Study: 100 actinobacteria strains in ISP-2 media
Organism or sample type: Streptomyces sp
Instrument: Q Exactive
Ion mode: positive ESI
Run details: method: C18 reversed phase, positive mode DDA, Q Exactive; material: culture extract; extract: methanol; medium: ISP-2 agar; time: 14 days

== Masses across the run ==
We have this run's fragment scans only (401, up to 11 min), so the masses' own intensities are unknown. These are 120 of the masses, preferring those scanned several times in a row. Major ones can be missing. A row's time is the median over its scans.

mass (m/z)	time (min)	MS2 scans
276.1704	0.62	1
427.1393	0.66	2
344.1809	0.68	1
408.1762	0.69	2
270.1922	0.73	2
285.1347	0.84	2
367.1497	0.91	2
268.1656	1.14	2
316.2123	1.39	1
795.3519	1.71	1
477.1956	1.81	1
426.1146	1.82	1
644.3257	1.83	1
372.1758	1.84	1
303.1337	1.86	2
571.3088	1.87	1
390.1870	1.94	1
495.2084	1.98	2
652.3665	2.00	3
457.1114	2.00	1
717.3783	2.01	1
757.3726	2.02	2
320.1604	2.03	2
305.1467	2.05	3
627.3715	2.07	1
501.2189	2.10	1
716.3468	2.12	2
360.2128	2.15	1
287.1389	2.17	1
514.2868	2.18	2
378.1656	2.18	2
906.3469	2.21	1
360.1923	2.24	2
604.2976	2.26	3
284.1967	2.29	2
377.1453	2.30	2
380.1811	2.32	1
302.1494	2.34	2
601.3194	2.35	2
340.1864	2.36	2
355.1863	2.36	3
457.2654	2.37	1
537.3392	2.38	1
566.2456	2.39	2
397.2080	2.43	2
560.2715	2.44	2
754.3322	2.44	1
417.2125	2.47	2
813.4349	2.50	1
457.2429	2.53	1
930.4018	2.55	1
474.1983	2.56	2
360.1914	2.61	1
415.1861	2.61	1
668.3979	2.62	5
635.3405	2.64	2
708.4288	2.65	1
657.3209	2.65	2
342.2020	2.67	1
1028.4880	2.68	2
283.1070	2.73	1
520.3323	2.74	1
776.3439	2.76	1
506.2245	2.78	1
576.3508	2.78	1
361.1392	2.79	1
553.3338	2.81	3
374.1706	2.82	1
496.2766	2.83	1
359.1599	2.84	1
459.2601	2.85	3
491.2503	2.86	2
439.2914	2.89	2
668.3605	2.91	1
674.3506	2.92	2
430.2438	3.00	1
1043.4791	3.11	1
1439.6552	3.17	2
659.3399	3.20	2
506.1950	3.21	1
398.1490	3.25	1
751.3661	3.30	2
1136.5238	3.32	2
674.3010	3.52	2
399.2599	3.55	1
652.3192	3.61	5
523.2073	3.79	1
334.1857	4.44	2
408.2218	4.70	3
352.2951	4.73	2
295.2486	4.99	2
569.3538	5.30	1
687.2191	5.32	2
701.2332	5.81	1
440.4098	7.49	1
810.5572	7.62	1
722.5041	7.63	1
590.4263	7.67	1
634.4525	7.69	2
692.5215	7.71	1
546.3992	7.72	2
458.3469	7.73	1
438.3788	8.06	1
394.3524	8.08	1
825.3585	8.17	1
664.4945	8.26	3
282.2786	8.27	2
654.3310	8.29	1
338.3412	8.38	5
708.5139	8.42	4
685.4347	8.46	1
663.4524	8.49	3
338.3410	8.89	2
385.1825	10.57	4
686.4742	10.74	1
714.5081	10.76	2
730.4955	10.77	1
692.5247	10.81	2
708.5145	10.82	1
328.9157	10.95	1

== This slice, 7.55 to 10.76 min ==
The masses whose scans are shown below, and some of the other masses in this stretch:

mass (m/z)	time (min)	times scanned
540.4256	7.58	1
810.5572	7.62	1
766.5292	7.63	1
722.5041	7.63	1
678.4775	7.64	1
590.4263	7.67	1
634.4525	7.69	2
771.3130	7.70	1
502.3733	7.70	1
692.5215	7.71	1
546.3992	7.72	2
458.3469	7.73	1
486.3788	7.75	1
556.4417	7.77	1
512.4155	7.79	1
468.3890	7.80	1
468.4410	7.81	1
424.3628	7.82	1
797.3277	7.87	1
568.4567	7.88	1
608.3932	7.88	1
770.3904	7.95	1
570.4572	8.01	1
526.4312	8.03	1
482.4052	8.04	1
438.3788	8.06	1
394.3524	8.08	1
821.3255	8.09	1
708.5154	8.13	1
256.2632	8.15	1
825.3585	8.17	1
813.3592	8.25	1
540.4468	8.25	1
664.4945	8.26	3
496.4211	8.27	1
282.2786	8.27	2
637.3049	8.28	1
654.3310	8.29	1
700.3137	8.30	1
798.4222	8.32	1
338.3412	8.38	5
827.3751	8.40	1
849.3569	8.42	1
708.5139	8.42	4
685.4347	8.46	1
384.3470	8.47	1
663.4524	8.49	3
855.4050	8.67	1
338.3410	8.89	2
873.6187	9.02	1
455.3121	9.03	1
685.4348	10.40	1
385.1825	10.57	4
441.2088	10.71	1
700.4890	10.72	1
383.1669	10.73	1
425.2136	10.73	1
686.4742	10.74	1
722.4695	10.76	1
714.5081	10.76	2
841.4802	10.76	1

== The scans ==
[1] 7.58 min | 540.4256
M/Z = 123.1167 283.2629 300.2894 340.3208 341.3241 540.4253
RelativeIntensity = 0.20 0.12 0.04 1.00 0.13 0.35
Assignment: Likely formula C31H57NO6 ([M+H]+, ion C31H58NO6+). Confidence 0.81. Likely class: Fatty Acyls.
Ranked candidates for C31H57NO6 [M+H]+: CCCCCCCCCCCCCCCC(=O)OCCN1C(C)(C)CC(OC(=O)CCC(=O)O)CC1(C)C (in silico), p=0.23 | none of these, p=0.77
Fragment ions: 540.4253 precursor | 340.3208 C21H42NO2+ | 300.2894 C18H38NO2+ | 283.2629 C18H35O2+ | 123.1167 C9H15+

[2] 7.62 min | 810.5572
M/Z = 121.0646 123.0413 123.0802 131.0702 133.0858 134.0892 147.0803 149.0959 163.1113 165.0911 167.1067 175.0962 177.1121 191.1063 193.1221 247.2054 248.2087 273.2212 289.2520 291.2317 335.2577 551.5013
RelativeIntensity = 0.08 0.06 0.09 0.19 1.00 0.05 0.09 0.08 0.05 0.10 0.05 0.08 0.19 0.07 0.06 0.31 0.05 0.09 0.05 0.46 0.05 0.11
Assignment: [M+NH4]+ of C41H76O14; a weak lead is CCCCCCCCCc1ccc(OCCOCCOCCOCCOCCOCCOCCOCCOCCOCCOCCOCCOCCO)cc1 or something close to it. Confidence 0.52. Likely class: Phenol ethers.
Ranked candidates for C41H76O14 [M+NH4]+: CCCCCCCCCc1ccc(OCCOCCOCCOCCOCCOCCOCCOCCOCCOCCOCCOCCOCCO)cc1, p=0.38 | CCC(C)CCC(CC)c1ccc(OCCOCCOCCOCCOCCOCCOCCOCCOCCOCCOCCOCCOCCO)cc1, p=0.06 | CCCCCCC(C)(C)c1ccc(OCCOCCOCCOCCOCCOCCOCCOCCOCCOCCOCCOCCOCCO)cc1, p=0.05 | CCCCCC(C)(CC)c1ccc(OCCOCCOCCOCCOCCOCCOCCOCCOCCOCCOCCOCCOCCO)cc1, p=0.04 | none of these, p=0.47
Fragment ions: 551.5013 C35H67O4+ | 335.2577 C21H35O3+ | 291.2317 C19H31O2+ | 289.2520 C20H33O+ | 273.2212 C19H29O+ | 247.2054 C17H27O+ | 193.1221 C12H17O2+ | 191.1063 C12H15O2+ | 177.1121 C8H17O4+ | 175.0962 C8H15O4+ | 167.1067 C10H15O2+ | 165.0911 C10H13O2+ | 163.1113 C11H15O+ | 149.0959 C10H13O+ | 147.0803 C10H11O+ | 133.0858 C6H13O3+ | 131.0702 C6H11O3+ | 123.0802 C8H11O+ | 121.0646 C8H9O+

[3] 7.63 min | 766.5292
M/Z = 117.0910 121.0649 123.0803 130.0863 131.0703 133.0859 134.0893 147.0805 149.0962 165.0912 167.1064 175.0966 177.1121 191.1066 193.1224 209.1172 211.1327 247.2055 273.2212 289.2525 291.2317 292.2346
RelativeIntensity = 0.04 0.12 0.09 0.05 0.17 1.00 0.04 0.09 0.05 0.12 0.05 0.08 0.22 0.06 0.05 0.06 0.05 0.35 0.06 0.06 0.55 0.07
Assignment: [M+NH4]+ of C39H72O13; a weak lead is CCCCCCCCCc1ccc(OCCOCCOCCOCCOCCOCCOCCOCCOCCOCCOCCOCCO)cc1 or something close to it. Confidence 0.52. Likely class: Phenol ethers.
Ranked candidates for C39H72O13 [M+NH4]+: CCCCCCCCCc1ccc(OCCOCCOCCOCCOCCOCCOCCOCCOCCOCCOCCOCCO)cc1, p=0.36 | CCC(C)CCC(CC)c1ccc(OCCOCCOCCOCCOCCOCCOCCOCCOCCOCCOCCOCCO)cc1, p=0.04 | CCCCCCC(C)(C)c1ccc(OCCOCCOCCOCCOCCOCCOCCOCCOCCOCCOCCOCCO)cc1, p=0.03 | none of these, p=0.57
Fragment ions: 291.2317 C19H31O2+ | 289.2525 C20H33O+ | 273.2212 C19H29O+ | 247.2055 C17H27O+ | 211.1327 C12H19O3+ | 209.1172 C12H17O3+ | 193.1224 C12H17O2+ | 191.1066 C12H15O2+ | 177.1121 C8H17O4+ | 175.0966 C8H15O4+ | 167.1064 C10H15O2+ | 165.0912 C10H13O2+ | 149.0962 C10H13O+ | 147.0805 C10H11O+ | 133.0859 C6H13O3+ | 131.0703 C6H11O3+ | 123.0803 C8H11O+ | 121.0649 C8H9O+ | 117.0910 C6H13O2+

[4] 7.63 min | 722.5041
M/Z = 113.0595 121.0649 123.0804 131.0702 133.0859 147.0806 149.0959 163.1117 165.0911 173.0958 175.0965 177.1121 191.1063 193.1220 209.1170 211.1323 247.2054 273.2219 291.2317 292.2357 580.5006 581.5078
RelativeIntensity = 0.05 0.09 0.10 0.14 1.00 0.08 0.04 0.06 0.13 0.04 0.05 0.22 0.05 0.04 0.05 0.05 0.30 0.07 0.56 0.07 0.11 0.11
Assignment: [M+NH4]+ of C37H68O12; a weak lead is CCCCCCCCCc1ccc(OCCOCCOCCOCCOCCOCCOCCOCCOCCOCCOCCO)cc1 or something close to it. Confidence 0.52. Likely class: Phenol ethers.
Ranked candidates for C37H68O12 [M+NH4]+: CCCCCCCCCc1ccc(OCCOCCOCCOCCOCCOCCOCCOCCOCCOCCOCCO)cc1, p=0.39 | CCCCCCC(C)(C)c1ccc(OCCOCCOCCOCCOCCOCCOCCOCCOCCOCCOCCO)cc1, p=0.05 | CCC(C)CCC(CC)c1ccc(OCCOCCOCCOCCOCCOCCOCCOCCOCCOCCOCCO)cc1, p=0.05 | CCCCCC(C)(CC)c1ccc(OCCOCCOCCOCCOCCOCCOCCOCCOCCOCCOCCO)cc1, p=0.04 | none of these, p=0.47
Fragment ions: 291.2317 C19H31O2+ | 273.2219 C19H29O+ | 247.2054 C17H27O+ | 211.1323 C12H19O3+ | 209.1170 C12H17O3+ | 193.1220 C12H17O2+ | 191.1063 C12H15O2+ | 177.1121 C8H17O4+ | 175.0965 C8H15O4+ | 173.0958 C12H13O+ | 165.0911 C10H13O2+ | 163.1117 C11H15O+ | 149.0959 C10H13O+ | 147.0806 C10H11O+ | 133.0859 C6H13O3+ | 131.0702 C6H11O3+ | 123.0804 C8H11O+ | 121.0649 C8H9O+ | 113.0595 C6H9O2+

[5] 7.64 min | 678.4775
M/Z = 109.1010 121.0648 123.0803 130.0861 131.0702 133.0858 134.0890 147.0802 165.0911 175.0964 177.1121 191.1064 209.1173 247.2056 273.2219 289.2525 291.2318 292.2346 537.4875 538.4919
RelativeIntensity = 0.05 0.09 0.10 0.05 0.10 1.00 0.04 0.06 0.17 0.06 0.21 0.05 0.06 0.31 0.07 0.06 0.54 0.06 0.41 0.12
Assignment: [M+NH4]+ of C35H64O11; a weak lead is CCCCCCCCCc1ccc(OCCOCCOCCOCCOCCOCCOCCOCCOCCOCCO)cc1 or something close to it. Confidence 0.52. Likely class: Phenol ethers.
Ranked candidates for C35H64O11 [M+NH4]+: CCCCCCCCCc1ccc(OCCOCCOCCOCCOCCOCCOCCOCCOCCOCCO)cc1, p=0.20 | CCCCCC(C)(CC)c1ccc(OCCOCCOCCOCCOCCOCCOCCOCCOCCOCCO)cc1, p=0.03 | none of these, p=0.77
Fragment ions: 537.4875 C34H65O4+ (loss of CH3NO7) | 291.2318 C19H31O2+ | 289.2525 C20H33O+ | 273.2219 C19H29O+ | 247.2056 C17H27O+ | 209.1173 C12H17O3+ | 191.1064 C12H15O2+ | 177.1121 C8H17O4+ | 175.0964 C8H15O4+ | 165.0911 C10H13O2+ | 147.0802 C10H11O+ | 133.0858 C6H13O3+ | 131.0702 C6H11O3+ | 123.0803 C8H11O+ | 121.0648 C8H9O+ | 109.1010 C8H13+

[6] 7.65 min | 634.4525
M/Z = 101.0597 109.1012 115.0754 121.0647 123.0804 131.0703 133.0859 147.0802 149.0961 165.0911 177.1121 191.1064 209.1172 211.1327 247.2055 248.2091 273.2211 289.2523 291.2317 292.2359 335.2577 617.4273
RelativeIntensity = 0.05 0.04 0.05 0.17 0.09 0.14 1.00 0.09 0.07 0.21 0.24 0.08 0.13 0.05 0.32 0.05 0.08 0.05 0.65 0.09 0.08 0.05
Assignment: Tentatively Nonoxynol-9, CCCCCCCCCc1ccc(OCCOCCOCCOCCOCCOCCOCCOCCOCCO)cc1 (C33H60O10, [M+NH4]+). Confidence 0.64. Likely class: Phenol ethers.
Ranked candidates for C33H60O10 [M+NH4]+: Nonoxynol-9, CCCCCCCCCc1ccc(OCCOCCOCCOCCOCCOCCOCCOCCOCCO)cc1, p=0.64 | CCC(C)CC(C)(CC)c1ccc(OCCOCCOCCOCCOCCOCCOCCOCCOCCO)cc1, p=0.06 | CCC(C)CCC(CC)c1ccc(OCCOCCOCCOCCOCCOCCOCCOCCOCCO)cc1, p=0.05 | CCCCCCC(C)(C)c1ccc(OCCOCCOCCOCCOCCOCCOCCOCCOCCO)cc1, p=0.04 | none of these, p=0.21
Fragment ions: 617.4273 C33H61O10+ (loss of NH3) | 335.2577 C21H35O3+ | 291.2317 C19H31O2+ | 289.2523 C20H33O+ | 273.2211 C19H29O+ | 247.2055 C17H27O+ | 211.1327 C12H19O3+ | 209.1172 C12H17O3+ | 191.1064 C12H15O2+ | 177.1121 C8H17O4+ | 165.0911 C10H13O2+ | 149.0961 C10H13O+ | 147.0802 C10H11O+ | 133.0859 C6H13O3+ | 131.0703 C6H11O3+ | 123.0804 C8H11O+ | 121.0647 C8H9O+ | 115.0754 C6H11O2+ | 109.1012 C8H13+ | 101.0597 C5H9O2+

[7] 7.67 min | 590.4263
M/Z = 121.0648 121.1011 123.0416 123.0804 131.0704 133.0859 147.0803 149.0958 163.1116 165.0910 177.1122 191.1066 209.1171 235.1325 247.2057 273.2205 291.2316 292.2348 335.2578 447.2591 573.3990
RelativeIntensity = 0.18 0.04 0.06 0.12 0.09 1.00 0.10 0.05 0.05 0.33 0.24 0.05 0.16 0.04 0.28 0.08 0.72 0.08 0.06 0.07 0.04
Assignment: [M+NH4]+ of C31H56O9; a weak lead is CCCCCCCCCc1ccc(OCCOCCOCCOCCOCCOCCOCCOCCO)cc1 or something close to it. Confidence 0.52.
Ranked candidates for C31H56O9 [M+NH4]+: CCCCCCCCCc1ccc(OCCOCCOCCOCCOCCOCCOCCOCCO)cc1, p=0.32 | CCCCCCC(C)(C)c1ccc(OCCOCCOCCOCCOCCOCCOCCOCCO)cc1, p=0.06 | CCC(C)CCC(CC)c1ccc(OCCOCCOCCOCCOCCOCCOCCOCCO)cc1, p=0.04 | CCCCC(CCCC)c1ccc(OCCOCCOCCOCCOCCOCCOCCOCCO)cc1, p=0.04 | CCCCCC(C)(CC)c1ccc(OCCOCCOCCOCCOCCOCCOCCOCCO)cc1, p=0.03 | none of these, p=0.51
Fragment ions: 573.3990 C31H57O9+ (loss of NH3) | 447.2591 C22H39O9+ (loss of C9H21N) | 291.2316 C19H31O2+ | 273.2205 C19H29O+ | 247.2057 C17H27O+ | 235.1325 C14H19O3+ | 209.1171 C12H17O3+ | 191.1066 C12H15O2+ | 165.0910 C10H13O2+ | 163.1116 C11H15O+ | 149.0958 C10H13O+ | 147.0803 C10H11O+ | 131.0704 C6H11O3+ | 123.0804 C8H11O+ | 121.1011 C9H13+ | 121.0648 C8H9O+

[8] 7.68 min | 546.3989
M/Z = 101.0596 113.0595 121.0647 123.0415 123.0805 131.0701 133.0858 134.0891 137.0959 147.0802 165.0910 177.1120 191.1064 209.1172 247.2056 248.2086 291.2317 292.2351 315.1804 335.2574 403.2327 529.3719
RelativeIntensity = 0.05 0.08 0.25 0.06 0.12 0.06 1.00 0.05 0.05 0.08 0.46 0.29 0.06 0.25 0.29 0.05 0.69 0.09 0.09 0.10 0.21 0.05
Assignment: [M+NH4]+ of C29H52O8; a weak lead is CCCCCCCCCc1ccc(OCCOCCOCCOCCOCCOCCOCCO)cc1 or something close to it. Confidence 0.51.
Ranked candidates for C29H52O8 [M+NH4]+: CCCCCCCCCc1ccc(OCCOCCOCCOCCOCCOCCOCCO)cc1, p=0.21 | CCCCCCC(C)(C)c1ccc(OCCOCCOCCOCCOCCOCCOCCO)cc1, p=0.17 | none of these, p=0.62
Fragment ions: 529.3719 C29H53O8+ (loss of NH3) | 403.2327 C20H35O8+ (loss of C9H21N) | 315.1804 C16H27O6+ | 291.2317 C19H31O2+ | 247.2056 C17H27O+ | 209.1172 C12H17O3+ | 191.1064 C12H15O2+ | 165.0910 C10H13O2+ | 147.0802 C10H11O+ | 137.0959 C9H13O+ | 131.0701 C6H11O3+ | 123.0805 C8H11O+ | 121.0647 C8H9O+ | 113.0595 C6H9O2+ | 101.0596 C5H9O2+

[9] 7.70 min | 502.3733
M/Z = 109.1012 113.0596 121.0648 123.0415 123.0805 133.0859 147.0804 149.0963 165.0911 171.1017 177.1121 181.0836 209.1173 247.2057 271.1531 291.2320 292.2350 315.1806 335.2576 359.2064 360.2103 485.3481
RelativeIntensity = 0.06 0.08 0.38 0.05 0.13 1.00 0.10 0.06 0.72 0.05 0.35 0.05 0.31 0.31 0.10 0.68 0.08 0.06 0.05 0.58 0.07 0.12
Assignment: [M+NH4]+ of C27H48O7; a weak lead is CCCCCCCCCc1ccc(OCCOCCOCCOCCOCCOCCO)cc1 or something close to it. Confidence 0.51. Likely class: Benzene and substituted derivatives.
Ranked candidates for C27H48O7 [M+NH4]+: CCCCCCCCCc1ccc(OCCOCCOCCOCCOCCOCCO)cc1, p=0.37 | CCCCCCC(C)(C)c1ccc(OCCOCCOCCOCCOCCOCCO)cc1, p=0.29 | CCC(C)CCC(CC)c1ccc(OCCOCCOCCOCCOCCOCCO)cc1, p=0.04 | none of these, p=0.30
Fragment ions: 485.3481 C27H49O7+ (loss of NH3) | 359.2064 C18H31O7+ (loss of C9H21N) | 315.1806 C16H27O6+ (loss of C11H25NO) | 271.1531 C14H23O5+ | 247.2057 C17H27O+ | 209.1173 C12H17O3+ | 171.1017 C9H15O3+ | 165.0911 C10H13O2+ | 149.0963 C10H13O+ | 147.0804 C10H11O+ | 123.0805 C8H11O+ | 121.0648 C8H9O+ | 113.0596 C6H9O2+ | 109.1012 C8H13+

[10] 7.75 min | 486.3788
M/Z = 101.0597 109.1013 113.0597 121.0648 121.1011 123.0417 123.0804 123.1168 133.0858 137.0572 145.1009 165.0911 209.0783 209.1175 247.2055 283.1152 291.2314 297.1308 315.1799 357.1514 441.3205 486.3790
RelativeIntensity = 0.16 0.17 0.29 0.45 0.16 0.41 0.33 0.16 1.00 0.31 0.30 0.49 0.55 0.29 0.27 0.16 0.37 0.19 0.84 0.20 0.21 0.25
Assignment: Tentative composition C27H52NO6+. Confidence 0.51.
Fragment ions: 486.3790 precursor | 441.3205 C25H45O6+ (loss of C2H7N) | 315.1799 C16H27O6+ (loss of C11H25N) | 247.2055 C17H27O+ | 209.1175 C12H17O3+ | 165.0911 C10H13O2+ | 145.1009 C11H13+ | 123.1168 C9H15+ | 123.0804 C8H11O+ | 121.1011 C9H13+ | 121.0648 C8H9O+ | 113.0597 C6H9O2+ | 109.1013 C8H13+ | 101.0597 C5H9O2+

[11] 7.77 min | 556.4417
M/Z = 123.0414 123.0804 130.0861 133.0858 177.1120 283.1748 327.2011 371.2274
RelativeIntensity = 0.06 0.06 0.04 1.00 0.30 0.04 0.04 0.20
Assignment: [M+NH4]+ of C28H58O9; a weak lead is Octaethylene glycol monododecyl ether, CCCCCCCCCCCCOCCOCCOCCOCCOCCOCCOCCOCCO or something close to it. Confidence 0.67. Likely class: Organooxygen compounds.
Fragment ions: 371.2274 C16H35O9+ (loss of C12H27N) | 327.2011 C14H31O8+ | 283.1748 C12H27O7+ | 177.1120 C8H17O4+ | 133.0858 C6H13O3+ | 123.0804 C8H11O+

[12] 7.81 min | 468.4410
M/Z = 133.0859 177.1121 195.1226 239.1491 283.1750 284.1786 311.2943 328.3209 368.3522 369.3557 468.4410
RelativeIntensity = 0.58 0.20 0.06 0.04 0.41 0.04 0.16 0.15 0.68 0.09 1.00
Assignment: Likely formula C29H57NO3 ([M+H]+, ion C29H58NO3+). Confidence 0.79.
Ranked candidates for C29H57NO3 [M+H]+: CCCCCCCCCCCCCCCCCC(=O)OCCN1C(C)(C)CC(O)CC1(C)C, p=0.47 | none of these, p=0.53
Fragment ions: 468.4410 precursor | 368.3522 C23H46NO2+ (loss of C6H12O) | 328.3209 C20H42NO2+ (loss of C9H16O) | 311.2943 C20H39O2+ (loss of C9H19NO)

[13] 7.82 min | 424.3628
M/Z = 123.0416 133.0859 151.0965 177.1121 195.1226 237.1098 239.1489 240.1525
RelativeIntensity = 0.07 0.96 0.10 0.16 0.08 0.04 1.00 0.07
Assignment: [M+NH4]+ of C22H46O6; probably Laureth-5, CCCCCCCCCCCCOCCOCCOCCOCCOCCO or a near isomer. Confidence 0.79. Likely class: Organooxygen compounds.
Ranked candidates for C22H46O6 [M+NH4]+: Laureth-5, CCCCCCCCCCCCOCCOCCOCCOCCOCCO, p=0.44 | CCCCCCCCCCC(C)OCCOCCOCCOCCOCCO, p=0.17 | CCCCCCCCCC(CC)OCCOCCOCCOCCOCCO, p=0.04 | CCCCCCCC(CCCC)OCCOCCOCCOCCOCCO, p=0.03 | none of these, p=0.32
Fragment ions: 239.1489 C10H23O6+ (loss of C12H27N) | 195.1226 C8H19O5+ | 151.0965 C6H15O4+

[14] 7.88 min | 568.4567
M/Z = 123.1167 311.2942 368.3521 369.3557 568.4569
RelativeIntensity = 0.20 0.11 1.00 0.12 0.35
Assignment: Likely formula C33H61NO6 ([M+H]+, ion C33H62NO6+). Confidence 0.84.
Ranked candidates for C33H61NO6 [M+H]+: CCCCCCCCCCCCCCCCCC(=O)OCCN1C(C)(C)CC(OC(=O)CCC(=O)O)CC1(C)C (in silico), p=0.21 | none of these, p=0.79
Fragment ions: 568.4569 precursor | 368.3521 C23H46NO2+ | 311.2942 C20H39O2+ | 123.1167 C9H15+

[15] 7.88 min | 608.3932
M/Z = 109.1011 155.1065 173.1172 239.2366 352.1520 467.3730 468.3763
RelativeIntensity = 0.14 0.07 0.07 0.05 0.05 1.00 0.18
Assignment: The ion is C30H59NO9P+. Confidence 1.00. Likely class: Glycerophospholipids.
Fragment ions: 467.3730 C28H51O5+ (loss of C2H8NO4P) | 352.1520 C14H27NO7P+ | 239.2366 C16H31O+ | 173.1172 C9H17O3+ | 155.1065 C9H15O2+ | 109.1011 C8H13+

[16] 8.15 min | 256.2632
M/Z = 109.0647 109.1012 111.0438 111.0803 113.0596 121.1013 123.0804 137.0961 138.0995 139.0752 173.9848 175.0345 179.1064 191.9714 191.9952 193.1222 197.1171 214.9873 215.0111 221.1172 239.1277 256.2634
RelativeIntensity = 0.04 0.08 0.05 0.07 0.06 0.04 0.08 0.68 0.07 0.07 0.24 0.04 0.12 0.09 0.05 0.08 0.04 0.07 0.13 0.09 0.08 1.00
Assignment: Formula: undetermined. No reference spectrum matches.

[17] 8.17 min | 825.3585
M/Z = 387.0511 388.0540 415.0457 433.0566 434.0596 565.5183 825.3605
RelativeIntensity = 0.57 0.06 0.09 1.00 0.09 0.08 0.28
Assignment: Tentative composition C44H59KNaO11+. Another ion of the same compound would help confirm this. Confidence 0.56.
Fragment ions: 825.3605 precursor | 433.0566 C23H13O9+

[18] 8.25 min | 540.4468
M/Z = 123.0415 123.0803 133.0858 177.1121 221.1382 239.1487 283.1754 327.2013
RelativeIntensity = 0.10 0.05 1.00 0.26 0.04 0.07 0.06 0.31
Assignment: Likely formula C28H58O8 ([M+NH4]+, ion C28H62NO8+). Confidence 0.82. Likely class: Organooxygen compounds.
Ranked candidates for C28H58O8 [M+NH4]+: CCCCCCCCCCCCCCOCCOCCOCCOCCOCCOCCOCCO, p=0.51 | CCCCCCCCCCCCC(C)OCCOCCOCCOCCOCCOCCOCCO (in silico), p=0.03 | none of these, p=0.46
Fragment ions: 327.2013 C14H31O8+ | 283.1754 C12H27O7+ | 239.1487 C10H23O6+ | 123.0803 C8H11O+

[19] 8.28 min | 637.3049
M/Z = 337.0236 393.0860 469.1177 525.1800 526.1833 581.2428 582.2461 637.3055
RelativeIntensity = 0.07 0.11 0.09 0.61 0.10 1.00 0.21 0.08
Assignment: Tentative composition C33H51O8P2+. Confidence 0.58.
Ranked candidates for C33H50O8P2 [M+H]+: CC(C)(C)c1ccc(OP2(=O)OCC3(CO2)COP(=O)(Oc2ccc(C(C)(C)C)cc2C(C)(C)C)OC3)c(C(C)(C)C)c1, p=0.47 | none of these, p=0.53
Fragment ions: 637.3055 precursor | 581.2428 C29H43O8P2+ (loss of C4H8) | 525.1800 C25H35O8P2+ (loss of C8H16) | 469.1177 C21H27O8P2+ (loss of C12H24) | 393.0860 C15H23O8P2+ | 337.0236 C11H15O8P2+

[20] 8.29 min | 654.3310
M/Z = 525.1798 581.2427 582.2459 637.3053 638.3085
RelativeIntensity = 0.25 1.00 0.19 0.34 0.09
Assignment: Tentative composition C33H54NO8P2+. The call may need more than this one scan. Confidence 0.60.
Ranked candidates for C33H50O8P2 [M+NH4]+: CC(C)(C)c1ccc(OP2(=O)OCC3(CO2)COP(=O)(Oc2ccc(C(C)(C)C)cc2C(C)(C)C)OC3)c(C(C)(C)C)c1, p=0.30 | none of these, p=0.70
Fragment ions: 637.3053 C33H51O8P2+ (loss of NH3) | 581.2427 C29H43O8P2+ (loss of C4H11N) | 525.1798 C25H35O8P2+ (loss of C8H19N)

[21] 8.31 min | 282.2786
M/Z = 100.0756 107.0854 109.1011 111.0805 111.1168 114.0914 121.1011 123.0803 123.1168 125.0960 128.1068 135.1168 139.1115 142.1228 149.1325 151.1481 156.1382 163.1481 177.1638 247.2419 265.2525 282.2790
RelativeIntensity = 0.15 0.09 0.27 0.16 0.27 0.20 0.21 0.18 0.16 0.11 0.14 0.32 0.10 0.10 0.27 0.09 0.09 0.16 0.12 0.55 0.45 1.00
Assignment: Tentatively the lipid FA 18:1 amide (C18H35NO, [M+H]+). Confidence 0.55.
Fragment ions: 282.2790 precursor | 265.2525 C18H33O+ (loss of NH3) | 247.2419 C18H31+ (loss of H2O + NH3) | 156.1382 C9H18NO+ (loss of C9H18) | 151.1481 C11H19+ (loss of C7H17NO) | 149.1325 C11H17+ | 142.1228 C8H16NO+ (loss of C10H20) | 139.1115 C9H15O+ (loss of C9H21N) | 135.1168 C10H15+ | 128.1068 C7H14NO+ (loss of C11H22) | 125.0960 C8H13O+ (loss of C10H23N) | 123.1168 C9H15+ (loss of C9H21NO) | 123.0803 C8H11O+ | 121.1011 C9H13+ | 114.0914 C6H12NO+ (loss of C12H24) | 111.1168 C8H15+ (loss of C10H21NO) | 111.0805 C7H11O+ (loss of C11H25N) | 109.1011 C8H13+ (loss of C10H23NO) | 107.0854 C8H11+ | 100.0756 C5H10NO+ (loss of C13H26)

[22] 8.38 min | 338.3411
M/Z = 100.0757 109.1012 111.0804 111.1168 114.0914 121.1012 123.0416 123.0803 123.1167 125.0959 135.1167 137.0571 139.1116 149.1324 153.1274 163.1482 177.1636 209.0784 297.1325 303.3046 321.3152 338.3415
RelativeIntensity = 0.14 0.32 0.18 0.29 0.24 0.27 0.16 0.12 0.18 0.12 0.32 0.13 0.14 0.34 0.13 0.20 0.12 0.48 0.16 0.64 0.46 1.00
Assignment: Tentatively the lipid FA 22:1 amide (C22H43NO, [M+H]+). Confidence 0.59.
Fragment ions: 338.3415 precursor | 321.3152 C22H41O+ (loss of NH3) | 303.3046 C22H39+ (loss of H2O + NH3) | 177.1636 C13H21+ | 163.1482 C12H19+ | 153.1274 C10H17O+ (loss of C12H27N) | 149.1324 C11H17+ | 139.1116 C9H15O+ (loss of C13H29N) | 135.1167 C10H15+ | 125.0959 C8H13O+ | 123.1167 C9H15+ | 123.0803 C8H11O+ | 121.1012 C9H13+ | 114.0914 C6H12NO+ | 111.1168 C8H15+ | 111.0804 C7H11O+ | 109.1012 C8H13+ | 100.0757 C5H10NO+

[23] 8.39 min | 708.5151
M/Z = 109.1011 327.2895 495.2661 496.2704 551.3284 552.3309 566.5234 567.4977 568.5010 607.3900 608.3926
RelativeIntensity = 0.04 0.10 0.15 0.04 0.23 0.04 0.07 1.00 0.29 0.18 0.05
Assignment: Tentative composition C37H75NO9P+. Confidence 0.82. Likely class: Glycerophospholipids. A better scan would help confirm this.
Fragment ions: 567.4977 C35H67O5+ (loss of C2H8NO4P) | 327.2895 C20H39O3+ | 109.1011 C8H13+

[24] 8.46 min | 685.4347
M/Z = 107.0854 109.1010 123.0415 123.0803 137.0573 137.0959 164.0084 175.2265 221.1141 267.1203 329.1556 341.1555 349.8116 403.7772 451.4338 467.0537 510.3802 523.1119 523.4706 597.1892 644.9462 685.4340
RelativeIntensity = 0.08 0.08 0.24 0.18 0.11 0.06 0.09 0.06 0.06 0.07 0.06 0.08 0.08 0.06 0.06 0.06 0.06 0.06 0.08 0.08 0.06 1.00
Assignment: The ion is C42H63NaO4P+. Another ion of the same compound would help confirm this.

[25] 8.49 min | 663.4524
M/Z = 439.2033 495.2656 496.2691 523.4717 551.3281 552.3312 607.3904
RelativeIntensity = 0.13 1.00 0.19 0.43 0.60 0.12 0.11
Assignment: [M+H]+ of C42H63O4P, probably Tris(2,4-di-tert-butylphenyl)phosphate, CC(C)(C)c1ccc(OP(=O)(Oc2ccc(C(C)(C)C)cc2C(C)(C)C)Oc2ccc(C(C)(C)C)cc2C(C)(C)C)c(C(C)(C)C)c1. Confidence 0.81. Likely class: Organic phosphoric acids and derivatives.
Ranked candidates for C42H63O4P [M+H]+: Tris(2,4-di-tert-butylphenyl)phosphate, CC(C)(C)c1ccc(OP(=O)(Oc2ccc(C(C)(C)C)cc2C(C)(C)C)Oc2ccc(C(C)(C)C)cc2C(C)(C)C)c(C(C)(C)C)c1, p=0.81 | none of these, p=0.19
Fragment ions: 607.3904 C38H56O4P+ (loss of C4H8) | 551.3281 C34H48O4P+ (loss of C8H16) | 495.2656 C30H40O4P+ (loss of C12H24) | 439.2033 C26H32O4P+

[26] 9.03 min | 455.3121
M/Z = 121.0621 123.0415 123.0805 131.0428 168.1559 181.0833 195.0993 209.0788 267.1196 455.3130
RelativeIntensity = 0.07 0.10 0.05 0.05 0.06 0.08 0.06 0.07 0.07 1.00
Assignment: Tentative composition C27H44NaO4+. A better scan would help confirm this. Confidence 0.69.
Fragment ions: 455.3130 precursor | 209.0788 C9H14NaO4+ | 195.0993 C9H16NaO3+ | 181.0833 C8H14NaO3+ | 123.0805 C8H11O+ | 123.0415 C5H8NaO2+ | 121.0621 C6H10NaO+

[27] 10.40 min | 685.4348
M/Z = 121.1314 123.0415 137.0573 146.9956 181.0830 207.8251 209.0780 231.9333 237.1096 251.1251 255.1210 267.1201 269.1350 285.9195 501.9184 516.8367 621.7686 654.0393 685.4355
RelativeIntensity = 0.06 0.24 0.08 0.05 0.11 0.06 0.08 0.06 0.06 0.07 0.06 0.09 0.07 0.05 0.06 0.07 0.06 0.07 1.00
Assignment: Tentative composition C42H63NaO4P+. Another ion of the same compound would help confirm this.

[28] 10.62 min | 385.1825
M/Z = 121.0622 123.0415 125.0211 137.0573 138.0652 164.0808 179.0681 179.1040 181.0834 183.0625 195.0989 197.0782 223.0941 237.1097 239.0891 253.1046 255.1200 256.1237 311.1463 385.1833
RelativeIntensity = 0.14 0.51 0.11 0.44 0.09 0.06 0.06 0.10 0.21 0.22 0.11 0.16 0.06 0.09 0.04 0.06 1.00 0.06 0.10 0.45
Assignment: Tentative composition C17H30NaO8+. Confidence 0.60.
Fragment ions: 385.1833 precursor | 311.1463 C14H24NaO6+ (loss of C3H6O2) | 255.1200 C11H20NaO5+ (loss of C6H10O3) | 253.1046 C11H18NaO5+ (loss of C6H12O3) | 239.0891 C10H16NaO5+ (loss of C7H14O3) | 237.1097 C11H18NaO4+ (loss of C6H12O4) | 223.0941 C10H16NaO4+ (loss of C7H14O4) | 197.0782 C8H14NaO4+ (loss of C9H16O4) | 195.0989 C9H16NaO3+ (loss of C8H14O5) | 183.0625 C7H12NaO4+ | 181.0834 C8H14NaO3+ | 179.1040 C9H16NaO2+ | 179.0681 C8H12NaO3+ | 137.0573 C6H10NaO2+ | 125.0211 C4H6NaO3+ | 123.0415 C5H8NaO2+ | 121.0622 C6H10NaO+

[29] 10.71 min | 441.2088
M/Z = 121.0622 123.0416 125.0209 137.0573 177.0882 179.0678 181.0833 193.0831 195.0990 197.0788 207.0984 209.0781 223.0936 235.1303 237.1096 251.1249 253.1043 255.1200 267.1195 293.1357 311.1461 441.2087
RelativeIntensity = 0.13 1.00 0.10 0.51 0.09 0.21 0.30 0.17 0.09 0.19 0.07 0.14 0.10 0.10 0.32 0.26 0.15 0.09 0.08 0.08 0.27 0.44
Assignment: Likely formula C20H34O9 ([M+Na]+, ion C20H34NaO9+). Confidence 0.86.
Fragment ions: 441.2087 precursor | 311.1461 C14H24NaO6+ (loss of C6H10O3) | 293.1357 C14H22NaO5+ (loss of C6H12O4) | 267.1195 C12H20NaO5+ (loss of C8H14O4) | 255.1200 C11H20NaO5+ (loss of C9H14O4) | 253.1043 C11H18NaO5+ (loss of C9H16O4) | 251.1249 C12H20NaO4+ (loss of C8H14O5) | 237.1096 C11H18NaO4+ | 235.1303 C12H20NaO3+ | 223.0936 C10H16NaO4+ | 209.0781 C9H14NaO4+ | 207.0984 C10H16NaO3+ | 197.0788 C8H14NaO4+ | 195.0990 C9H16NaO3+ | 193.0831 C9H14NaO3+ | 181.0833 C8H14NaO3+ | 179.0678 C8H12NaO3+ | 177.0882 C9H14NaO2+ | 137.0573 C6H10NaO2+ | 125.0209 C4H6NaO3+ | 123.0416 C5H8NaO2+ | 121.0622 C6H10NaO+

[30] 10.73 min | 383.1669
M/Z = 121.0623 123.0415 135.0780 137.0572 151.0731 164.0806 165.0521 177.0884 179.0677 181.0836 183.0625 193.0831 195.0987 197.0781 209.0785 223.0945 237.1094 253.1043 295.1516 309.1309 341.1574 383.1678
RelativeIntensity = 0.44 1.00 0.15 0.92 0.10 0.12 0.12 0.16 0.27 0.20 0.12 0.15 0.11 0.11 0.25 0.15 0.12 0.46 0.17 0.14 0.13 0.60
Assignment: Likely formula C17H28O8 ([M+Na]+, ion C17H28NaO8+). Confidence 0.83.
Fragment ions: 383.1678 precursor | 341.1574 C15H26NaO7+ (loss of C2H2O) | 309.1309 C14H22NaO6+ (loss of C3H6O2) | 295.1516 C14H24NaO5+ (loss of C3H4O3) | 253.1043 C11H18NaO5+ (loss of C6H10O3) | 237.1094 C11H18NaO4+ (loss of C6H10O4) | 223.0945 C10H16NaO4+ (loss of C7H12O4) | 209.0785 C9H14NaO4+ (loss of C8H14O4) | 197.0781 C8H14NaO4+ (loss of C9H14O4) | 195.0987 C9H16NaO3+ (loss of C8H12O5) | 193.0831 C9H14NaO3+ (loss of C8H14O5) | 183.0625 C7H12NaO4+ | 181.0836 C8H14NaO3+ | 179.0677 C8H12NaO3+ | 177.0884 C9H14NaO2+ | 165.0521 C7H10NaO3+ | 151.0731 C7H12NaO2+ | 137.0572 C6H10NaO2+ | 135.0780 C7H12NaO+ | 123.0415 C5H8NaO2+ | 121.0623 C6H10NaO+

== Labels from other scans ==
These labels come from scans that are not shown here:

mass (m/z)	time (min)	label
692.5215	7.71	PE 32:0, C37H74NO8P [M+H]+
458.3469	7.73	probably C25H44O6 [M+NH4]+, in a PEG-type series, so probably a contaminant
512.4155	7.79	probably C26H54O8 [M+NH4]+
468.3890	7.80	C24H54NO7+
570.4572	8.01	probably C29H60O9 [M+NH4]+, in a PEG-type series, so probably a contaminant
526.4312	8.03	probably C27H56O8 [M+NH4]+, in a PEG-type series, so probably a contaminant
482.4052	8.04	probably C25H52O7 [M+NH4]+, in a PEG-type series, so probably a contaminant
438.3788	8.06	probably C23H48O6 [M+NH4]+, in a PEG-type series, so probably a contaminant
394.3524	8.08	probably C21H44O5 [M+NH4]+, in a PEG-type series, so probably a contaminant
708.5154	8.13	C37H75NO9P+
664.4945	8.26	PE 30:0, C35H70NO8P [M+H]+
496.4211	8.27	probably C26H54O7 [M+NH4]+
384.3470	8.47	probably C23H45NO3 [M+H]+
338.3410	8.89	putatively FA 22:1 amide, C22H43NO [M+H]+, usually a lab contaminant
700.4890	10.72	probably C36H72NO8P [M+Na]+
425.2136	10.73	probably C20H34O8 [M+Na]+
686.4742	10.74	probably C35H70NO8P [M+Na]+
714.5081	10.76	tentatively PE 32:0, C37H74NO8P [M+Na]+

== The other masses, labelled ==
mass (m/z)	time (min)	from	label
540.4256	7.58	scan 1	probably C31H57NO6 [M+H]+
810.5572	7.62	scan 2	tentatively CCCCCCCCCc1ccc(OCCOCCOCCOCCOCCOCCOCCOCCOCCOCCOCCOCCOCCO)cc1 or an isomer, C41H76O14 [M+NH4]+, usually a lab contaminant
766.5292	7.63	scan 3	tentatively CCCCCCCCCc1ccc(OCCOCCOCCOCCOCCOCCOCCOCCOCCOCCOCCOCCO)cc1 or an isomer, C39H72O13 [M+NH4]+, usually a lab contaminant
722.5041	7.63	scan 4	tentatively CCCCCCCCCc1ccc(OCCOCCOCCOCCOCCOCCOCCOCCOCCOCCOCCO)cc1 or an isomer, C37H68O12 [M+NH4]+, usually a lab contaminant
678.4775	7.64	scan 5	tentatively CCCCCCCCCc1ccc(OCCOCCOCCOCCOCCOCCOCCOCCOCCOCCO)cc1 or an isomer, C35H64O11 [M+NH4]+, usually a lab contaminant
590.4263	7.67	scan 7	tentatively CCCCCCCCCc1ccc(OCCOCCOCCOCCOCCOCCOCCOCCO)cc1 or an isomer, C31H56O9 [M+NH4]+, usually a lab contaminant
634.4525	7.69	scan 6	tentatively Nonoxynol-9, C33H60O10 [M+NH4]+, usually a lab contaminant
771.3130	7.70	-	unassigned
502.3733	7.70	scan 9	tentatively CCCCCCCCCc1ccc(OCCOCCOCCOCCOCCOCCO)cc1 or an isomer, C27H48O7 [M+NH4]+, usually a lab contaminant
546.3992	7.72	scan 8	tentatively CCCCCCCCCc1ccc(OCCOCCOCCOCCOCCOCCOCCO)cc1 or an isomer, C29H52O8 [M+NH4]+, usually a lab contaminant
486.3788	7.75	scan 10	tentatively C27H52NO6+
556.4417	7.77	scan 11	tentatively Octaethylene glycol monododecyl ether or an isomer, C28H58O9 [M+NH4]+, usually a lab contaminant
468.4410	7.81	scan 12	probably C29H57NO3 [M+H]+
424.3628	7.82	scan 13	likely Laureth-5 or an isomer, C22H46O6 [M+NH4]+, usually a lab contaminant
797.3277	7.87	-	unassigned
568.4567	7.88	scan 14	probably C33H61NO6 [M+H]+
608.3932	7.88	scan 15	C30H59NO9P+
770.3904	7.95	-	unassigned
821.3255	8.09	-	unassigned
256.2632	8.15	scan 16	unassigned
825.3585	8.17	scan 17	tentatively C44H59KNaO11+
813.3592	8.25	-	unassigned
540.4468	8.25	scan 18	probably C28H58O8 [M+NH4]+
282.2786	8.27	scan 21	tentatively FA 18:1 amide, C18H35NO [M+H]+, usually a lab contaminant
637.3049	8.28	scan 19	tentatively C33H51O8P2+
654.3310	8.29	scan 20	tentatively C33H54NO8P2+
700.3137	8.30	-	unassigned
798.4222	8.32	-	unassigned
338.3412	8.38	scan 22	tentatively FA 22:1 amide, C22H43NO [M+H]+, usually a lab contaminant
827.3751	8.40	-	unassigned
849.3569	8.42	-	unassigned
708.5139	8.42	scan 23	tentatively C37H75NO9P+
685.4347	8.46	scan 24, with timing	probably [M+Na]+ of the molecule that gives 663.4524 (likely Tris(2,4-di-tert-butylphenyl)phosphate), usually a lab contaminant
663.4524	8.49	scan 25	likely Tris(2,4-di-tert-butylphenyl)phosphate, C42H63O4P [M+H]+, usually a lab contaminant
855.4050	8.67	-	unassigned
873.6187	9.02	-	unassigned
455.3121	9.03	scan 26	tentatively C27H44NaO4+
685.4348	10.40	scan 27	tentatively C42H63NaO4P+
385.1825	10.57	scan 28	tentatively C17H30NaO8+
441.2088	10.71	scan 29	probably C20H34O9 [M+Na]+
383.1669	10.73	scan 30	probably C17H28O8 [M+Na]+
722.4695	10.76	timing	probably [M+2Na-H]+ of the molecule that gives 700.4890 (C36H72NO8P)
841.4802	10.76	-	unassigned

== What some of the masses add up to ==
- At 8.49 min, 2 masses probably come from one molecule, likely Tris(2,4-di-tert-butylphenyl)phosphate (C42H63O4P), usually a lab contaminant: 663.4524 [M+H]+ and 685.4347 [M+Na]+.
- At 10.72 min, 2 masses probably come from one molecule, C36H72NO8P: 700.4890 [M+Na]+ and 722.4695 [M+2Na-H]+.